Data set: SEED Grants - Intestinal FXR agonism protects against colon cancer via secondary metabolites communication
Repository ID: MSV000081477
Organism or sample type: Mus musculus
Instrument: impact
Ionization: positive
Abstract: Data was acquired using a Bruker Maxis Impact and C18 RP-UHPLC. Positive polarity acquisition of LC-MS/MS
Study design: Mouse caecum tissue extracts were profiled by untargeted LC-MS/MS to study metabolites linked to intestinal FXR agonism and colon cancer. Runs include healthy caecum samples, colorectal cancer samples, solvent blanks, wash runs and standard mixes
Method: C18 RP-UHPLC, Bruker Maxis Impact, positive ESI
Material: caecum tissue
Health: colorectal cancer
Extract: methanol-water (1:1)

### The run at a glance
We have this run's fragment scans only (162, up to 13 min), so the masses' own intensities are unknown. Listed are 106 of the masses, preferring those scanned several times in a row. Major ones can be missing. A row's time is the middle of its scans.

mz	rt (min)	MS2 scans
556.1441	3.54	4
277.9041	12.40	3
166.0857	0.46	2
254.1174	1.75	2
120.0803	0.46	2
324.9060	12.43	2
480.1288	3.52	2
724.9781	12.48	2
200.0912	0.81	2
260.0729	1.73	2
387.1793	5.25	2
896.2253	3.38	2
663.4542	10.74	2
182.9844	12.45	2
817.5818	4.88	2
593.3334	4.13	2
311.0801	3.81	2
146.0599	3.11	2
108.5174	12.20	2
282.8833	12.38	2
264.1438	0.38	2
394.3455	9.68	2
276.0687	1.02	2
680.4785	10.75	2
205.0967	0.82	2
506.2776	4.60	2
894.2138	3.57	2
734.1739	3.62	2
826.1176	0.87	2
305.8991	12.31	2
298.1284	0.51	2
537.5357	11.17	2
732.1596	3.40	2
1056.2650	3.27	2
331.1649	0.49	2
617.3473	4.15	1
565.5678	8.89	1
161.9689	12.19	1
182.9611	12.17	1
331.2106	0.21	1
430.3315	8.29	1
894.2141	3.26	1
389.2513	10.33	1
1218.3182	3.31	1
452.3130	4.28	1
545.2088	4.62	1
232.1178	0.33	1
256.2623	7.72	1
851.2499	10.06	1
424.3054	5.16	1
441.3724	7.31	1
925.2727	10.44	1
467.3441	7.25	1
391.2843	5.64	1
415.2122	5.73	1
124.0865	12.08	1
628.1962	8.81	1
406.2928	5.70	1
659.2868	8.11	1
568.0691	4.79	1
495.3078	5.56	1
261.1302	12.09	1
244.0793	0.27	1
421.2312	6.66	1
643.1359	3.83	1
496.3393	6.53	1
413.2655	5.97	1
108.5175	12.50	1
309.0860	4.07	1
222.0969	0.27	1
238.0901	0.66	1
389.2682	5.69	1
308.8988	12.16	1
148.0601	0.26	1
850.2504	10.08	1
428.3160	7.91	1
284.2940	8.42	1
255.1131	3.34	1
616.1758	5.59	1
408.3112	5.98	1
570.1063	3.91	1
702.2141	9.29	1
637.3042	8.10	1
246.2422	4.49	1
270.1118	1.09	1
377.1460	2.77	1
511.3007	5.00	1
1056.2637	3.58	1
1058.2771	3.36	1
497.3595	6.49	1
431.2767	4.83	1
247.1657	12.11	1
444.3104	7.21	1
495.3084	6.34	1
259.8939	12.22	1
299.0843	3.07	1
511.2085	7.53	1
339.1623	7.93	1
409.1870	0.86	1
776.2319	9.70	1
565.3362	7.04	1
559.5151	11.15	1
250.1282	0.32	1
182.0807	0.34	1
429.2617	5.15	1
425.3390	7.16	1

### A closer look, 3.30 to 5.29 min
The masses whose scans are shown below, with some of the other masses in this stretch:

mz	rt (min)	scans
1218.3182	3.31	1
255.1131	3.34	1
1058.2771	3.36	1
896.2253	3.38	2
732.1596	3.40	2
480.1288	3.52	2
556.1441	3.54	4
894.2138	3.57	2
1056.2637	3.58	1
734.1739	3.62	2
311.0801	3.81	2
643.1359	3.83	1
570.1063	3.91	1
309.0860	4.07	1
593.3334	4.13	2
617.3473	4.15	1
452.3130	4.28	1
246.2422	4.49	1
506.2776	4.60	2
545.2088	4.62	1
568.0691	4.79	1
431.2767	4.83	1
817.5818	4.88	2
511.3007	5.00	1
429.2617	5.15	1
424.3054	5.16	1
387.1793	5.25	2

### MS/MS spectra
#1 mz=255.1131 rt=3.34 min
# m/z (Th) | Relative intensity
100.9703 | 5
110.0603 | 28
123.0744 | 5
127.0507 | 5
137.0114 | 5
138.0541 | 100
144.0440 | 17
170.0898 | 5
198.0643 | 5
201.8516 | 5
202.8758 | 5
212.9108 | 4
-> Likely formula C15H14N2O2 ([M+H]+, ion C15H15N2O2+). This scan alone may not settle the call.
Assigned peaks: 110.0603 = C6H8NO+; 127.0507 = C5H7N2O2+; 138.0541 = C7H8NO2+; 144.0440 = C9H6NO+
Chance of each structure for C15H14N2O2 [M+H]+: 0.07 O=C1NCCC=C1CC(=O)c1c[nH]c2ccccc12; 0.03 Cn1cc(O)c(=O)cc1Cn1cc2ccccc2c1 (in silico); 0.90 not listed

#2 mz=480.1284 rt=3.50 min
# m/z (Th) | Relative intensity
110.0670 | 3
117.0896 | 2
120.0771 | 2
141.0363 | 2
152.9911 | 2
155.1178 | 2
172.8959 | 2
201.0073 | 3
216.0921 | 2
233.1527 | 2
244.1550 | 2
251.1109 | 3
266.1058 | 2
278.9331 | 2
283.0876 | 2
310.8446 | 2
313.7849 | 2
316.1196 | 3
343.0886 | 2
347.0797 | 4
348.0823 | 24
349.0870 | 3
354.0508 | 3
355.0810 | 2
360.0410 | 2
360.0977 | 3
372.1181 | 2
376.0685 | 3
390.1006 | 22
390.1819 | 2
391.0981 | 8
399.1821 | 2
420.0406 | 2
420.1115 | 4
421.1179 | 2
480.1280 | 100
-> Tentative composition C25H22NO9+. This scan alone may not settle the call.

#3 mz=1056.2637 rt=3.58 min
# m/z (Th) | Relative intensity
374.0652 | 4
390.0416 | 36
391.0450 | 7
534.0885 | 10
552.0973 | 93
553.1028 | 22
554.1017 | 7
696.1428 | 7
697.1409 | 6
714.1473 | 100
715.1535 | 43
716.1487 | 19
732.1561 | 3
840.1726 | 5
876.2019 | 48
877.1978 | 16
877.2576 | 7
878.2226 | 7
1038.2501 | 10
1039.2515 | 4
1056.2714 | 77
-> Losses from the precursor: H2O to 1038.2501, C6H12O6 to 876.2019.

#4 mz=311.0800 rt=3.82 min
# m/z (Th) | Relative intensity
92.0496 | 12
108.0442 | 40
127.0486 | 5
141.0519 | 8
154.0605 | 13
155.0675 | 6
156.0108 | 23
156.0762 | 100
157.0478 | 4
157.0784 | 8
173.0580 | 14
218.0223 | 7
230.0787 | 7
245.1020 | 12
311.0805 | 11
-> [M+H]+ of C12H14N4O4S, probably Sulfadimethoxine, COc1cc(NS(=O)(=O)c2ccc(N)cc2)nc(OC)n1. Class: Benzene and substituted derivatives.
Assigned peaks: 92.0496 = C6H6N+ from *c1ccc(N)cc1; 108.0442 = C6H6NO+; 154.0605 = C6H8N3O2+ from *Nc1cc(OC)nc(OC)n1; 156.0108 = C6H6NO2S+ from *S(=O)(=O)c1ccc(N)cc1; 156.0762 = C6H10N3O2+ from *Nc1cc(OC)nc(OC)n1; 173.0580 = C9H7N3O+•; 218.0223 = C6H8N3O4S+ from *S(=O)(=O)Nc1cc(OC)nc(OC)n1; 245.1020 = C12H13N4O2+; 311.0805 = C12H15N4O4S+ precursor
Chance of each structure for C12H14N4O4S [M+H]+: 0.78 Sulfadimethoxine, COc1cc(NS(=O)(=O)c2ccc(N)cc2)nc(OC)n1; 0.09 sulphamoprine, COc1cc(OC)nc(NS(=O)(=O)c2ccc(N)cc2)n1; 0.05 Sulfadoxine, COc1ncnc(NS(=O)(=O)c2ccc(N)cc2)c1OC; 0.08 not listed

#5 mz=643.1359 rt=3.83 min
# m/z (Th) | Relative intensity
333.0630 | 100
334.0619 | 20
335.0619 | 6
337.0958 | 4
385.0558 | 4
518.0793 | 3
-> Comes out with scan 4, and the two masses fit one molecule, C12H14N4O4S, as [M+H]+ there and [2M+Na]+ here. That would make the ion C24H28N8NaO8S2+.

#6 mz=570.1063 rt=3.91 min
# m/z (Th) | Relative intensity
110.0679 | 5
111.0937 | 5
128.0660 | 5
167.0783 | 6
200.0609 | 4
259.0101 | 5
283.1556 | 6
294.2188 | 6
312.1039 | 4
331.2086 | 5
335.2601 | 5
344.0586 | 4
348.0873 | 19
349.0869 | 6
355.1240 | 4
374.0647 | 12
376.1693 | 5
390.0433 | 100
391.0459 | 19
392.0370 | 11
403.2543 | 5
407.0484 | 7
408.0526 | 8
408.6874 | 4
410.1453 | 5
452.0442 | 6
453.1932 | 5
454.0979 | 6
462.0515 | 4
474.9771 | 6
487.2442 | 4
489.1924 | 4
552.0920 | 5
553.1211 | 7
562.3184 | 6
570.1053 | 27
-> Tentative composition C27H24NO11S+. This scan alone may not settle the call.
Assigned peaks: 312.1039 = C18H18NO2S+; 344.0586 = C17H14NO5S+; 374.0647 = C21H12NO6+; 390.0433 = C21H12NO5S+; 408.0526 = C21H14NO6S+; 570.1053 = C27H24NO11S+ precursor

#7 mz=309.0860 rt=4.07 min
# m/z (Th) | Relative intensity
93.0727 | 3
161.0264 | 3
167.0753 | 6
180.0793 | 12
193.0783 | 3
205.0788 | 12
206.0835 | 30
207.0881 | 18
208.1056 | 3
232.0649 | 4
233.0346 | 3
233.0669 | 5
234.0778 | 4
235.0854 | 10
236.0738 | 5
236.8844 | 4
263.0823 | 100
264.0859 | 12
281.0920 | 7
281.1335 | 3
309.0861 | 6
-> Composition C17H13N2O4+; not identified further. This scan alone may not settle the call.

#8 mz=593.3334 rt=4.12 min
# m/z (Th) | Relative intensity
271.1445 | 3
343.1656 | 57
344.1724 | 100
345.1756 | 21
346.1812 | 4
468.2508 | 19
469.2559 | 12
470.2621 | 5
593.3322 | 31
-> Likely formula C33H44N4O6 ([M+H]+, ion C33H45N4O6+).
Assigned peaks: 344.1724 = C19H24N2O4+•; 468.2508 = C31H34NO3+; 593.3322 = C33H45N4O6+ precursor
Chance of each structure for C33H44N4O6 [M+H]+: 0.16 CCC1=C(C)C(Cc2[nH]c(C=C3N=C(CC4NC(=O)C(C)C4CC)C(C)=C3CCC(=O)O)c(CCC(=O)O)c2C)NC1=O (in silico); 0.84 not listed

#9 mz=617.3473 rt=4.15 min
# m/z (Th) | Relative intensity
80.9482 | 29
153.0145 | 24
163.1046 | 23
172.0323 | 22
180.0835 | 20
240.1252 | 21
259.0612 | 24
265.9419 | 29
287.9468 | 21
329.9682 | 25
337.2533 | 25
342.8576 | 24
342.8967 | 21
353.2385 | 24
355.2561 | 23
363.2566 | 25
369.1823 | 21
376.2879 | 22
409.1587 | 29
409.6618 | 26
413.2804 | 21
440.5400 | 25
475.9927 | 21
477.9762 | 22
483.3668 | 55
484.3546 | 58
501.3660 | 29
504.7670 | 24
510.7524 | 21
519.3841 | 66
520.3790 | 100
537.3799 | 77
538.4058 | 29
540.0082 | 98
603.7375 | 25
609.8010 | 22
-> Tentative composition C30H53N2O9S+. This scan alone may not settle the call. Some main peaks are unassigned, so the spectrum may be mixed.

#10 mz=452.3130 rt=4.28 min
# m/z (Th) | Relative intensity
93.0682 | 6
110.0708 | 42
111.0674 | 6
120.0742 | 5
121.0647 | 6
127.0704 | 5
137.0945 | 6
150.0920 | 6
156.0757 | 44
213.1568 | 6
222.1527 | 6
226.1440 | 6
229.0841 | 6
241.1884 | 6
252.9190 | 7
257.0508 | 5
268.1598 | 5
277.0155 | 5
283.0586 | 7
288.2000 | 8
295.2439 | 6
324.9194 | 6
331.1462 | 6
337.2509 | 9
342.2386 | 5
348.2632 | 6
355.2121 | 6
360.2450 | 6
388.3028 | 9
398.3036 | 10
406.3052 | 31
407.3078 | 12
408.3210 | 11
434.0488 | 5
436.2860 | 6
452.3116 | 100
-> Likely formula C24H41N3O5 ([M+H]+, ion C24H42N3O5+). This scan alone may not settle the call.
Assigned peaks: 110.0708 = C5H8N3+; 121.0647 = C8H9O+; 137.0945 = C7H11N3+•; 156.0757 = C6H10N3O2+; 226.1440 = C12H20NO3+; 229.0841 = C12H11N3O2+•; 337.2509 = C22H31N3+•; 342.2386 = C17H32N3O4+; 348.2632 = C20H34N3O2+; 355.2121 = C22H29NO3+•; 406.3052 = C23H40N3O3+; 408.3210 = C23H42N3O3+; 452.3116 = C24H42N3O5+ precursor
Chance of each structure for C24H41N3O5 [M+H]+: 0.17 O=C(O)CCCCCCCCCCCCCCCCC(=O)NC(Cc1cnc[nH]1)C(=O)O (in silico); 0.83 not listed

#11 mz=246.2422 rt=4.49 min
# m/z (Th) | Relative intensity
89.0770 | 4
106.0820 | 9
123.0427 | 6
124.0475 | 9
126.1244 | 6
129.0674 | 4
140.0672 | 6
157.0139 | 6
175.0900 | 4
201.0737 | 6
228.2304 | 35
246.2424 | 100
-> Composition C14H32NO2+; not identified further.

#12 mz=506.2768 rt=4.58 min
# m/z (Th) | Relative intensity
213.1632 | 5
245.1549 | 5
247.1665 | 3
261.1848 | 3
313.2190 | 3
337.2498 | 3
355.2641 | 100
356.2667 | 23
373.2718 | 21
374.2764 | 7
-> Composition C24H44NO8S+; not identified further. This scan alone may not settle the call.

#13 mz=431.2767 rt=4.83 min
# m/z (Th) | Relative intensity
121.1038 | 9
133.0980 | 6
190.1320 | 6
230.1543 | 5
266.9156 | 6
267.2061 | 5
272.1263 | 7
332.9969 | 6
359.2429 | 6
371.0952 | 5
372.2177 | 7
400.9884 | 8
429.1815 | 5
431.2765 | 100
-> Tentative composition C26H39O5+. This scan alone may not settle the call.

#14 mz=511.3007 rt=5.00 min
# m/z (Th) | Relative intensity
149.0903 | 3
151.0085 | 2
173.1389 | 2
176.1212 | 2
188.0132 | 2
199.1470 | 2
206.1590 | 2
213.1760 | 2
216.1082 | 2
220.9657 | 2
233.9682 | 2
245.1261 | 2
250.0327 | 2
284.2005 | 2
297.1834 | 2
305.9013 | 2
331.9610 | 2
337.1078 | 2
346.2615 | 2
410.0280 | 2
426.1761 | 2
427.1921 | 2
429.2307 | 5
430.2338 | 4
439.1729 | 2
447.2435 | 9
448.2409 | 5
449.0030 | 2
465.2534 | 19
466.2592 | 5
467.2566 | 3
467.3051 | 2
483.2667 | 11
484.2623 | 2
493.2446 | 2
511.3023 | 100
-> Tentative composition C29H44NaO6+. This scan alone may not settle the call.

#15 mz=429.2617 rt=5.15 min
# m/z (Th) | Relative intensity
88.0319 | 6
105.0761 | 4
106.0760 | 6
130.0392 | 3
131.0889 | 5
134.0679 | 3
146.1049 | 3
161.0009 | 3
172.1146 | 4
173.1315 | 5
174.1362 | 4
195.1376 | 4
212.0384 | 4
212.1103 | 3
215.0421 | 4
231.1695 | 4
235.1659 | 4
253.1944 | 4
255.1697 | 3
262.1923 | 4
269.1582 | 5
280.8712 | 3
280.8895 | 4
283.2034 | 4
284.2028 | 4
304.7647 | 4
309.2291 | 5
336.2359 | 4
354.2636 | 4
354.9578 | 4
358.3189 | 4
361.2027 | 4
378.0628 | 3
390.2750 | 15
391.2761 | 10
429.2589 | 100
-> Losses from the precursor: C6H10O4 to 283.2034. Low-mass fragments fit 173.1315 C13H17+, 130.0392 C7H4N3+.

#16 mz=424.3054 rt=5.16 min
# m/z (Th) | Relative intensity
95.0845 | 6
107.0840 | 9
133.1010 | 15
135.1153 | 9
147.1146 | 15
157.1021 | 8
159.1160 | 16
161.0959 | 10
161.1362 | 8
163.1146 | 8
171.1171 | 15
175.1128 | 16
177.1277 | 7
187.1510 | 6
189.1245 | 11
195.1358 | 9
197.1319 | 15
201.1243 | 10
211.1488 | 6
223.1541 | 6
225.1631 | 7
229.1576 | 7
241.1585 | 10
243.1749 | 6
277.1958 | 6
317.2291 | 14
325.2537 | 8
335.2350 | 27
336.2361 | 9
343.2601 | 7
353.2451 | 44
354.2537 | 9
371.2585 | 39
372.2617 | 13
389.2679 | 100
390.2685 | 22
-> Likely formula C24H38O5 ([M+NH4]+, ion C24H42NO5+). Class: Steroids and steroid derivatives.
Assigned peaks: 95.0845 = C7H11+; 133.1010 = C10H13+; 159.1160 = C12H15+; 161.0959 = C11H13O+; 171.1171 = C13H15+; 177.1277 = C12H17O+; 197.1319 = C15H17+; 223.1541 = C10H23O5+; 225.1631 = C17H21+; 229.1576 = C16H21O+; 335.2350 = C24H31O+; 371.2585 = C24H35O3+; 389.2679 = C24H37O4+
Chance of each structure for C24H38O5 [M+NH4]+: 0.15 CC(CCC(=O)O)C1CCC2C3C(O)C(=O)C4CC(O)CCC4(C)C3CCC12C; 0.04 CC(CCC(=O)O)C1CCC2C3OC(=O)CC4CC(O)CCC4(C)C3CCC12C; 0.04 2beta,3beta-Dihydroxy-6-oxo-5alpha-cholan-24-oic Acid, CC(CCC(=O)O)C1CCC2C3CC(=O)C4CC(O)C(O)CC4(C)C3CCC12C; 0.77 not listed

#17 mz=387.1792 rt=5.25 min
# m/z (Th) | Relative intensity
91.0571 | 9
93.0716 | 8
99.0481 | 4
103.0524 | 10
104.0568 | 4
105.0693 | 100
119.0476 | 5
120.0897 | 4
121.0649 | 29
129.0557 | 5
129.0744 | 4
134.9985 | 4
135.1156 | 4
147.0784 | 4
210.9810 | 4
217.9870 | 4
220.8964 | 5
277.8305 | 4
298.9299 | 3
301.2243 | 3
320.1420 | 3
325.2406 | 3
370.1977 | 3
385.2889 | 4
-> Likely formula C22H26O6 ([M+H]+, ion C22H27O6+). This scan alone may not settle the call.
Assigned peaks: 105.0693 = C8H9+; 121.0649 = C8H9O+
Chance of each structure for C22H26O6 [M+H]+: 0.27 Cc1ccc(C2OC3COC(c4ccc(C)cc4)OC3C(C(O)CO)O2)cc1; 0.06 Cc1cccc(C2OC3COC(c4cccc(C)c4)OC3C(C(O)CO)O2)c1; 0.04 Cc1ccc(C2OC3COC(c4ccccc4C)OC3C(C(O)CO)O2)cc1; 0.03 Cc1ccccc1C1OC2COC(c3ccccc3C)OC2C(C(O)CO)O1; 0.60 not listed

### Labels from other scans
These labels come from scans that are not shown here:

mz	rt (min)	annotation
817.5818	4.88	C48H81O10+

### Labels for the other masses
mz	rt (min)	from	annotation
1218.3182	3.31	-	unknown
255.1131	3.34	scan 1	probably C15H14N2O2 [M+H]+
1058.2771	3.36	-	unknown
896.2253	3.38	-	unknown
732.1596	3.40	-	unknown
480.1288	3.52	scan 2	tentatively C25H22NO9+
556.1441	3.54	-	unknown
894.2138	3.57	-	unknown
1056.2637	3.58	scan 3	unknown
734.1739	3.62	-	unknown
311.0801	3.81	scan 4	likely Sulfadimethoxine, C12H14N4O4S [M+H]+, often an added standard
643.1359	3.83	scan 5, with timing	probably [2M+Na]+ of the molecule that gives 311.0801 (likely Sulfadimethoxine), often an added standard
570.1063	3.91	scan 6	tentatively C27H24NO11S+
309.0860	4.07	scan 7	probably C17H13N2O4+
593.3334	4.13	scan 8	probably C33H44N4O6 [M+H]+
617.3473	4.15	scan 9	tentatively C30H53N2O9S+ (the spectrum may be mixed)
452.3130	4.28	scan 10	probably C24H41N3O5 [M+H]+
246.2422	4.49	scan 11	probably C14H32NO2+
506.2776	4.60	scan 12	probably C24H44NO8S+
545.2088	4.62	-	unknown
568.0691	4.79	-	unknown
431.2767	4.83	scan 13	tentatively C26H39O5+
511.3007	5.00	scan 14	tentatively C29H44NaO6+
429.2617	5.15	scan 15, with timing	probably [M+Na]+ of the molecule that gives 424.3054 (C24H38O5)
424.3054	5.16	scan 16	probably C24H38O5 [M+NH4]+
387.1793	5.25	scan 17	probably C22H26O6 [M+H]+

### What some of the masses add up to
- At 3.81 min, 2 masses probably come from one molecule, likely Sulfadimethoxine (C12H14N4O4S), often an added standard: 311.0801 [M+H]+ and 643.1359 [2M+Na]+.
- At 5.16 min, 2 masses probably come from one molecule, C24H38O5: 424.3054 [M+NH4]+ and 429.2617 [M+Na]+.